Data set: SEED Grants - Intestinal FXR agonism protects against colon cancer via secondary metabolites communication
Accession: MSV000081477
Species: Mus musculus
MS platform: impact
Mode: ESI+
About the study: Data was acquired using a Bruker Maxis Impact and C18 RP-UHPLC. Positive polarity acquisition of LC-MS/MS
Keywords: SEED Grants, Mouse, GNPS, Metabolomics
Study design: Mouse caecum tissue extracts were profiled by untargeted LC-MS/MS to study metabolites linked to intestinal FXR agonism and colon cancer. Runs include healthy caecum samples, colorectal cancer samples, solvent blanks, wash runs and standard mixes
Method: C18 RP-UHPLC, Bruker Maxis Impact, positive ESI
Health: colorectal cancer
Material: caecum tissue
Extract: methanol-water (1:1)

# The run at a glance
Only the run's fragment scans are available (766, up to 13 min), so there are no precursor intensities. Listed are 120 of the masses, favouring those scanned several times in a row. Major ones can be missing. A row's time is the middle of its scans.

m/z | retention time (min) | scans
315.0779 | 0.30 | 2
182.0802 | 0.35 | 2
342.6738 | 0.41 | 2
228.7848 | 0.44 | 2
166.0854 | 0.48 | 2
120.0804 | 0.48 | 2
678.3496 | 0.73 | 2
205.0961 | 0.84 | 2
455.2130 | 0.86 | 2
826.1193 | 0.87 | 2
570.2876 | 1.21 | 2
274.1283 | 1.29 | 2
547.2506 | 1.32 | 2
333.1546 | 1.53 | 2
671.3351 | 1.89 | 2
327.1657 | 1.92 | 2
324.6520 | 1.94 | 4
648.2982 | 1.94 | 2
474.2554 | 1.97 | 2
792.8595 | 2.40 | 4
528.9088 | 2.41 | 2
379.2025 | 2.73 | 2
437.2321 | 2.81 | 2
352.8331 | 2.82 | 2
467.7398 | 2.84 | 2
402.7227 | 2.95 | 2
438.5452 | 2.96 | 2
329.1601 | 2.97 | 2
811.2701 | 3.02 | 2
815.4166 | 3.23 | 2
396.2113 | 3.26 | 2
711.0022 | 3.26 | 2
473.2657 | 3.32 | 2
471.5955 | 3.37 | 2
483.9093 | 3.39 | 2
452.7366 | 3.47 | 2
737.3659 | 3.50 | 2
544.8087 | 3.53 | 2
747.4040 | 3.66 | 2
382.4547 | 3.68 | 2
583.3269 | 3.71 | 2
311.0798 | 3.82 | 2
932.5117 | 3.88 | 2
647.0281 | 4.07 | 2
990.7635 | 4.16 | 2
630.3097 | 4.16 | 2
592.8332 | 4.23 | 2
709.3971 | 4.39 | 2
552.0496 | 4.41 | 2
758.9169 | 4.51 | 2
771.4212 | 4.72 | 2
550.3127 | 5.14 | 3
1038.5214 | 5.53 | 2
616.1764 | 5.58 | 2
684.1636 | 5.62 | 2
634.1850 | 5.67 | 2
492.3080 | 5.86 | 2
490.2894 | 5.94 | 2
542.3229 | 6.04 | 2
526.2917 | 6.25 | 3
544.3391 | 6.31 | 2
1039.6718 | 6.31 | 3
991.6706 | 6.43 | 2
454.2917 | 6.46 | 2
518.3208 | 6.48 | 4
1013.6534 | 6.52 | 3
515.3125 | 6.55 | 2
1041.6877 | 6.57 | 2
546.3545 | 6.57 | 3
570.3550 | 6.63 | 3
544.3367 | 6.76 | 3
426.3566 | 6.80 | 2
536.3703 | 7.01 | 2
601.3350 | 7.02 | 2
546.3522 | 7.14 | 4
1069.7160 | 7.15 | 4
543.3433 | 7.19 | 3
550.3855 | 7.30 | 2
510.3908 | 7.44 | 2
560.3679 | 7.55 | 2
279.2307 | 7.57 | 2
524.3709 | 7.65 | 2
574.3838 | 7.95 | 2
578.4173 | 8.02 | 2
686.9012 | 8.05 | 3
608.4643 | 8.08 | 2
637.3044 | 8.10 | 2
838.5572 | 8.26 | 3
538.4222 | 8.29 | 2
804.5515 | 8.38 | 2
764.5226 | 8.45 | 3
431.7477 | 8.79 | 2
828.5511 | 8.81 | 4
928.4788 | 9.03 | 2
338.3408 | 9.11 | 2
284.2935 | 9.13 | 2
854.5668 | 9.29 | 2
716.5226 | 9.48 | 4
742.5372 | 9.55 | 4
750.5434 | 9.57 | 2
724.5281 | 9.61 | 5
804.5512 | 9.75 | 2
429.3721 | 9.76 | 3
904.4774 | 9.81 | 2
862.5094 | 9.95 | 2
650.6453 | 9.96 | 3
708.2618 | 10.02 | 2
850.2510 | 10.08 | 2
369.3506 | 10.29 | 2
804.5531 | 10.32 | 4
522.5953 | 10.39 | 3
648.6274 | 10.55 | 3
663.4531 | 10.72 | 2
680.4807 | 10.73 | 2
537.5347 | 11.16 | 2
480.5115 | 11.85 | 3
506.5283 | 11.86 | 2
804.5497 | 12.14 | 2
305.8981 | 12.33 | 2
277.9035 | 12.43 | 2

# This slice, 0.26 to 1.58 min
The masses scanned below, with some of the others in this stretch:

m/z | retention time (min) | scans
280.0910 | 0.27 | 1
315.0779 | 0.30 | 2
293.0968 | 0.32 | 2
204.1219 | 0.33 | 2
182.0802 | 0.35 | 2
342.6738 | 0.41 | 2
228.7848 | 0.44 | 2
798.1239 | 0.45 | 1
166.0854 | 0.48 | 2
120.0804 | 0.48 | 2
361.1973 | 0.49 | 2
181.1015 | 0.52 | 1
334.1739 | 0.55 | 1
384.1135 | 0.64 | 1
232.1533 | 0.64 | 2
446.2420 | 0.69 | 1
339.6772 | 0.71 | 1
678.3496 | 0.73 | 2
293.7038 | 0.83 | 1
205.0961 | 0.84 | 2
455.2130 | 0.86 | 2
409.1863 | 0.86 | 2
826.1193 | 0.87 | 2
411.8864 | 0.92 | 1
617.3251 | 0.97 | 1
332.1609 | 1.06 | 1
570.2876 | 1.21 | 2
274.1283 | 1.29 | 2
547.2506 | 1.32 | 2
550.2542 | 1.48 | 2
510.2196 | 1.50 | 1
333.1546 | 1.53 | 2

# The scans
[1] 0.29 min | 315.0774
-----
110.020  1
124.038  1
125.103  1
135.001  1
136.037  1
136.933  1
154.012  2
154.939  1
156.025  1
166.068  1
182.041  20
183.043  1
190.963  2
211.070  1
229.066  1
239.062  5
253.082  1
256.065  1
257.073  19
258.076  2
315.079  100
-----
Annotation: Level 3: C10H16N2O8 | [M+Na]+ | EDTA or isomer | O=C(O)CN(CCN(CC(=O)O)CC(=O)O)CC(=O)O. (Organic acids and derivatives > Carboxylic acids and derivatives).
Assigned peaks:
154.012: C6H4NO4+
182.041: C6H9NNaO4+
239.062: C8H12N2NaO5+ loss of C2H4O3
257.073: C8H14N2NaO6+ loss of C2H2O2
315.079: precursor

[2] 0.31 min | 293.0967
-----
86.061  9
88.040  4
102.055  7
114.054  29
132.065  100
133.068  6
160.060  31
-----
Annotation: Appears at about the same time as scan 1, and the two masses fit one molecule, C10H16N2O8, as [M+Na]+ there and [M+H]+ here. Neutral formula C10H16N2O8 ([M+H]+); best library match EDTA, SMILES O=C(O)CN(CCN(CC(=O)O)CC(=O)O)CC(=O)O. Compound class: Carboxylic acids and derivatives.
Assigned peaks:
86.061: C4H8NO+
102.055: C4H8NO2+
114.054: C5H8NO2+
132.065: C5H10NO3+
160.060: C6H10NO4+ (*CCN(CC(=O)O)CC(=O)O)

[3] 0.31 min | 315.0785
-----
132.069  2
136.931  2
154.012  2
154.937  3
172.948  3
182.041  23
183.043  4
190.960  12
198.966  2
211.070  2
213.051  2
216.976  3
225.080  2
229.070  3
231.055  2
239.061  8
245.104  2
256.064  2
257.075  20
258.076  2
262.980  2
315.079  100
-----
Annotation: Elutes with scan 2, and together they fit one molecule, C10H16N2O8, as [M+H]+ there and [M+Na]+ here. Tentatively EDTA, O=C(O)CN(CCN(CC(=O)O)CC(=O)O)CC(=O)O (C10H16N2O8, [M+Na]+). (p = 0.58). Likely class: Carboxylic acids and derivatives.
Assigned peaks:
182.041: C6H9NNaO4+
213.051: C8H9N2O5+
229.070: C10H13O6+ loss of H3N2NaO2
315.079: precursor
Ranked candidates for C10H16N2O8 [M+Na]+:
EDTA, O=C(O)CN(CCN(CC(=O)O)CC(=O)O)CC(=O)O: 58%
C=COON(CCN(CC(=O)O)CC(=O)O)OOC=C: 4%
none of these: 38%

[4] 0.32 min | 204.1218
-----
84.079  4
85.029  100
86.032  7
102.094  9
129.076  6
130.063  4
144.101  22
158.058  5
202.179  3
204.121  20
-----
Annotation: Ion formula C9H18NO4+; adduct and structure open. A better scan would help confirm this. (p = 0.97).
Assigned peaks:
85.029: C4H5O2+
144.101: C7H14NO2+ loss of C2H4O2
204.121: precursor

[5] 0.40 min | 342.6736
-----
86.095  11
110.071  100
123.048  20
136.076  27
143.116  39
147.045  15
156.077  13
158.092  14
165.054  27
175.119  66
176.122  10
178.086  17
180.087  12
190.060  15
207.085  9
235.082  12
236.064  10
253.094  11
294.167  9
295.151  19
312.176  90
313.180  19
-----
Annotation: Fragments with one fitting formula: 136.076 C8H10NO+, 86.095 C5H12N+. Often a marker: 136.076 (tyrosine immonium); isomers are possible.

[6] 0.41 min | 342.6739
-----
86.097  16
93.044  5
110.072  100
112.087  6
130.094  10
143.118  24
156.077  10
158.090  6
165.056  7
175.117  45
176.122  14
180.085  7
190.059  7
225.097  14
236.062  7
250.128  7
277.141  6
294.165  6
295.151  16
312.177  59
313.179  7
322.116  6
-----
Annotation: Fragments with one fitting formula: 86.097 C5H12N+. Often a marker: 86.097 (leucine or isoleucine immonium); isomers are possible.

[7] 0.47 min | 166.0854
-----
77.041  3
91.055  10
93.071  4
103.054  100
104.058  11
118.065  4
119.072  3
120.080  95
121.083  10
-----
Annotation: Tentatively Phenylalanine, NC(Cc1ccccc1)C(=O)O (C9H11NO2, [M+H]+). (p = 0.67).
Assigned peaks:
91.055: C7H7+ loss of C2H5NO2
103.054: C8H7+ loss of CH5NO2
120.080: C8H10N+ loss of CH2O2
Ranked candidates for C9H11NO2 [M+H]+:
Phenylalanine, NC(Cc1ccccc1)C(=O)O: 67%
none of these: 33%

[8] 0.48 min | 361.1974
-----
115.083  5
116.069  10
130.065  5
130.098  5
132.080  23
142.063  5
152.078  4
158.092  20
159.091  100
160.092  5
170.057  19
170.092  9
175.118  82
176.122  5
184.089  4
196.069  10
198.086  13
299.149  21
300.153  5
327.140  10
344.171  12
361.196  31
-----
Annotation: [M+H]+ of C17H24N6O3; probably tryptophylarginine, NC(N)=NCCCC(NC(=O)C(N)Cc1c[nH]c2ccccc12)C(=O)O or a near isomer. (p = 0.72). Likely class: Carboxylic acids and derivatives.
Assigned peaks:
130.065: C9H8N+
132.080: C9H10N+
158.092: C6H12N3O2+
159.091: C10H11N2+
170.057: C6H8N3O3+
170.092: C7H12N3O2+
175.118: C6H15N4O2+
198.086: C8H12N3O3+
299.149: C16H19N4O2+ loss of CH6N2O
344.171: C17H22N5O3+ loss of NH3
361.196: precursor

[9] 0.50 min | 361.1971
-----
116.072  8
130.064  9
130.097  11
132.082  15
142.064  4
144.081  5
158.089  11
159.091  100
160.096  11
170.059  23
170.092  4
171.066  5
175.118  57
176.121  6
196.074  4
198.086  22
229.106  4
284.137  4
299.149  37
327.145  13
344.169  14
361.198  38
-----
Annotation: [M+H]+ of C17H24N6O3; probably tryptophylarginine, NC(N)=NCCCC(NC(=O)C(N)Cc1c[nH]c2ccccc12)C(=O)O or a near isomer. (p = 0.72). Likely class: Carboxylic acids and derivatives.
Assigned peaks:
130.064: C9H8N+
130.097: C5H12N3O+
142.064: C10H8N+
144.081: C10H10N+
159.091: C10H11N2+
170.059: C11H8NO+
170.092: C7H12N3O2+
171.066: C9H7N4+
175.118: C6H15N4O2+
299.149: C16H19N4O2+ loss of CH6N2O
344.169: C17H22N5O3+ loss of NH3
361.198: precursor

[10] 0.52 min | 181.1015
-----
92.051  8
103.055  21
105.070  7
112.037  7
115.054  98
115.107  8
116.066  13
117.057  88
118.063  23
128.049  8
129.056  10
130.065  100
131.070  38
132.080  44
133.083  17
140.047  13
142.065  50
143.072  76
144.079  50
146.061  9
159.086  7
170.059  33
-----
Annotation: Losses from the precursor: C6H6 to 103.055. Fragments with one fitting formula: 115.054 C9H7+, 103.055 C8H7+.

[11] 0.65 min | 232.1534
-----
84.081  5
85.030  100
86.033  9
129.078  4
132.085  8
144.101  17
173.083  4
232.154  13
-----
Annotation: Ion formula C11H22NO4+; adduct and structure open. A better scan would help confirm this.

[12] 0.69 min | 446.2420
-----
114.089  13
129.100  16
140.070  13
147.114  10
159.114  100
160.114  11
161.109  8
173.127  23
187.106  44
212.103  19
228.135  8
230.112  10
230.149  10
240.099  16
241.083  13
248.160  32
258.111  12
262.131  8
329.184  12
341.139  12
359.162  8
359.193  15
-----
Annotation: No confident match or formula.

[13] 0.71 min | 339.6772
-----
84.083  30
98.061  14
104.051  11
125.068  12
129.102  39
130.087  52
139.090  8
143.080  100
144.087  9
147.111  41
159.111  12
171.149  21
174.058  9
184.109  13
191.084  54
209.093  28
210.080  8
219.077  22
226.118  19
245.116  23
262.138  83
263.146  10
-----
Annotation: Fragments with one fitting formula: 130.087 C6H12NO2+, 98.061 C5H8NO+.

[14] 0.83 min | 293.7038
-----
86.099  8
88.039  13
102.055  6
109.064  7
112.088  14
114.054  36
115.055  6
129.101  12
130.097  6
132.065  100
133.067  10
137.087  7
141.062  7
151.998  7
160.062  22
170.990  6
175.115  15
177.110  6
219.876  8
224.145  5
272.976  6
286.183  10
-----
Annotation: Fragments with one fitting formula: 88.039 C3H6NO2+.

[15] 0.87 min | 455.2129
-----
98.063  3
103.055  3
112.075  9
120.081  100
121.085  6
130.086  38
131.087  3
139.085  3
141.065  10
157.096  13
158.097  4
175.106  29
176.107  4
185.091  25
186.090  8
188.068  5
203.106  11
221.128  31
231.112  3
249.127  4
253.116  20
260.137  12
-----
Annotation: Likely formula C20H30N4O8 ([M+H]+, ion C20H31N4O8+). (p = 0.98). Likely class: Polypeptides.
Assigned peaks:
112.075: C6H10NO+
120.081: C8H10N+
130.086: C6H12NO2+
141.065: C6H9N2O2+
157.096: C7H13N2O2+
175.106: C7H15N2O3+
185.091: C8H13N2O3+
203.106: C13H15O2+
221.128: C12H17N2O2+
249.127: C18H17O+
253.116: C12H17N2O4+
260.137: C14H18N3O2+
Ranked candidates for C20H30N4O8 [M+H]+:
CC(O)C(N)C(=O)NC(C(=O)NC(Cc1ccccc1)C(=O)NC(CO)C(=O)O)C(C)O (in silico): 15%
CC(O)C(N)C(=O)NC(Cc1ccccc1)C(=O)NC(C(=O)NC(CO)C(=O)O)C(C)O: 3%
none of these: 82%

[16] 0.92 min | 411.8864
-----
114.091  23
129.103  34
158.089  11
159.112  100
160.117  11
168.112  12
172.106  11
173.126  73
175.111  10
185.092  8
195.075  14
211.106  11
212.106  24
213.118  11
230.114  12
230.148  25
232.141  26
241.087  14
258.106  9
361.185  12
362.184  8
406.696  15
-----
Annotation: Fragments with one fitting formula: 129.103 C6H13N2O+.

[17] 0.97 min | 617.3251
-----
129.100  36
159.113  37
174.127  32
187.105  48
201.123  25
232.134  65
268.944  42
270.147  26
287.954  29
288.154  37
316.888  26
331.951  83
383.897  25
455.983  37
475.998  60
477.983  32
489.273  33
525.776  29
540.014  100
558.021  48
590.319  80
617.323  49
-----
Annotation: Fragments with one fitting formula: 174.127 C12H16N+.

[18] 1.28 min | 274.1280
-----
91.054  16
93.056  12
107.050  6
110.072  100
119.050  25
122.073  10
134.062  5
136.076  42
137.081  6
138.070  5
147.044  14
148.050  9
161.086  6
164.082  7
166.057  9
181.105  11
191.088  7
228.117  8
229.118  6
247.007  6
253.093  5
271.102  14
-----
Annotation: Formula candidates: C12H20NO6+ 0.50. Under C12H20NO6+: fragment formulas: 147.044 C9H7O2+, 136.076 C8H10NO+, 107.050 C7H7O+, 91.054 C7H7+.

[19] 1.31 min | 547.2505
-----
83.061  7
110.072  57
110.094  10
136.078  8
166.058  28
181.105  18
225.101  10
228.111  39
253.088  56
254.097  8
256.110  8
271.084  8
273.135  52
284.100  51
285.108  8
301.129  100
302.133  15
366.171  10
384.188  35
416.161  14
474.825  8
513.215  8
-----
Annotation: Likely formula C25H34N6O8 ([M+H]+, ion C25H35N6O8+). (p = 0.89). Likely class: Polypeptides.
Assigned peaks:
83.061: C4H7N2+
110.072: C5H8N3+
225.101: C14H13N2O+
256.110: C19H14N+
416.161: C24H22N3O4+
Ranked candidates for C25H34N6O8 [M+H]+:
CC(C)CC(NC(=O)C(CC(=O)O)NC(=O)C(Cc1cnc[nH]1)NC(=O)C(N)Cc1ccc(O)cc1)C(=O)O (in silico): 8%
CCC(C)C(NC(=O)C(CC(=O)O)NC(=O)C(Cc1cnc[nH]1)NC(=O)C(N)Cc1ccc(O)cc1)C(=O)O (in silico): 6%
none of these: 86%

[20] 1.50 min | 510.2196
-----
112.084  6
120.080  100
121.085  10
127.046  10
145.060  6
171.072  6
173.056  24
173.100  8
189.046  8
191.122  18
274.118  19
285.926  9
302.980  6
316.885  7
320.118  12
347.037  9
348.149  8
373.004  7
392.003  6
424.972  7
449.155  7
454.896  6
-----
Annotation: Fragments with one fitting formula: 145.060 C5H9N2O3+, 120.080 C8H10N+. Often a marker: 120.080 (phenylalanine immonium); isomers are possible.

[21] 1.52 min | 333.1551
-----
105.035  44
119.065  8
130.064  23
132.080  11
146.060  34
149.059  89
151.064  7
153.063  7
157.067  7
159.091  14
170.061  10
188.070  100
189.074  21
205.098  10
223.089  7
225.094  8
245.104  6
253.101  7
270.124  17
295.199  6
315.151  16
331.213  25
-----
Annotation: Best ion formula, uncertain: C16H21N4O4+. (p = 0.59). Likely class: Carboxylic acids and derivatives.
Assigned peaks:
130.064: C9H8N+
132.080: C9H10N+
146.060: C9H8NO+
149.059: C9H9O2+
159.091: C10H11N2+
170.061: C11H8NO+
188.070: C11H10NO2+
205.098: C11H13N2O2+
270.124: C15H16N3O2+ loss of CH5NO2
Ranked candidates for C16H20N4O4 [M+H]+:
NC(=O)C(N)CCC(=O)NC(Cc1c[nH]c2ccccc12)C(=O)O: 22%
Glutaminyl-tryptophan, NC(=O)CCC(N)C(=O)NC(Cc1c[nH]c2ccccc12)C(=O)O: 5%
CC(NC(=O)CN)C(=O)NC(Cc1c[nH]c2ccccc12)C(=O)O: 4%
NC(=O)NCCCC(=O)NC(Cc1c[nH]c2ccccc12)C(=O)O (in silico): 3%
none of these: 66%

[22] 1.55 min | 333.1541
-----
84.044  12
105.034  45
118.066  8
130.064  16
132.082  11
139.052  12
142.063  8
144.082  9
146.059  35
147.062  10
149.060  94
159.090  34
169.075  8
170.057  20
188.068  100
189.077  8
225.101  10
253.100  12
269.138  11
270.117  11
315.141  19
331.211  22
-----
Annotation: Best ion formula, uncertain: C16H21N4O4+. (p = 0.59). Likely class: Carboxylic acids and derivatives.
Assigned peaks:
84.044: C4H6NO+
105.034: C7H5O+
118.066: C8H8N+
130.064: C9H8N+
149.060: C9H9O2+
169.075: C11H9N2+
188.068: C9H8N4O+•
189.077: C9H9N4O+
225.101: C14H13N2O+
269.138: C15H17N4O+ loss of CH2O2 + H2O
Ranked candidates for C16H20N4O4 [M+H]+:
NC(=O)C(N)CCC(=O)NC(Cc1c[nH]c2ccccc12)C(=O)O: 23%
Glutaminyl-tryptophan, NC(=O)CCC(N)C(=O)NC(Cc1c[nH]c2ccccc12)C(=O)O: 8%
CC(N)C(=O)NCC(=O)NC(Cc1c[nH]c2ccccc12)C(=O)O: 3%
none of these: 66%

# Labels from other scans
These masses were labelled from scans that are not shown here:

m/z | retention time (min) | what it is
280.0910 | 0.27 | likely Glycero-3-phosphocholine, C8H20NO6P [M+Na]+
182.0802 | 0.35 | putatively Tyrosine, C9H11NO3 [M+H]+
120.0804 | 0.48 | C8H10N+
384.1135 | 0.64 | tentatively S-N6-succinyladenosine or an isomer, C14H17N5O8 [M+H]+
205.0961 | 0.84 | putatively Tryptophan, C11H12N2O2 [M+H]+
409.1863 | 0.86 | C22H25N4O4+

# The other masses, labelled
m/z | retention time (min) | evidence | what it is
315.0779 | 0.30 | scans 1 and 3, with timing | probably [M+Na]+ of the molecule that gives 293.0968 (putatively EDTA), usually a lab contaminant
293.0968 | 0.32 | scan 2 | putatively EDTA, C10H16N2O8 [M+H]+, usually a lab contaminant
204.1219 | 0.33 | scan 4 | probably C9H18NO4+
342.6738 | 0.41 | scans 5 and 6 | no label
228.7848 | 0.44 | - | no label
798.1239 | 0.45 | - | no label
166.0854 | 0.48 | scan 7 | tentatively Phenylalanine, C9H11NO2 [M+H]+
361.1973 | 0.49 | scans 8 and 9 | likely tryptophylarginine or an isomer, C17H24N6O3 [M+H]+
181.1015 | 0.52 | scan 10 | no label
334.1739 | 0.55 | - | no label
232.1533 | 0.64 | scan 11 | probably C11H22NO4+
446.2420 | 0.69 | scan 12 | no label
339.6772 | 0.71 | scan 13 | no label
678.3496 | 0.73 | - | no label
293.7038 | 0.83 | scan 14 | no label
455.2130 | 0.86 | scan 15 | probably C20H30N4O8 [M+H]+
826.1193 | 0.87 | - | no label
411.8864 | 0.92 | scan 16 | no label
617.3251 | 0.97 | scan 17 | no label
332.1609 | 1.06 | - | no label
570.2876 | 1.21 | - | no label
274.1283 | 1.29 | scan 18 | no label
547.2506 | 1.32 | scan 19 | probably C25H34N6O8 [M+H]+
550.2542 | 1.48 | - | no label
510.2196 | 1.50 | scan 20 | no label
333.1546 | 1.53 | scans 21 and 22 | tentatively C16H21N4O4+

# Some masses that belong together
- At 0.32 min, 2 masses probably come from one molecule, putatively EDTA (C10H16N2O8), usually a lab contaminant: 293.0968 [M+H]+ and 315.0779 [M+Na]+.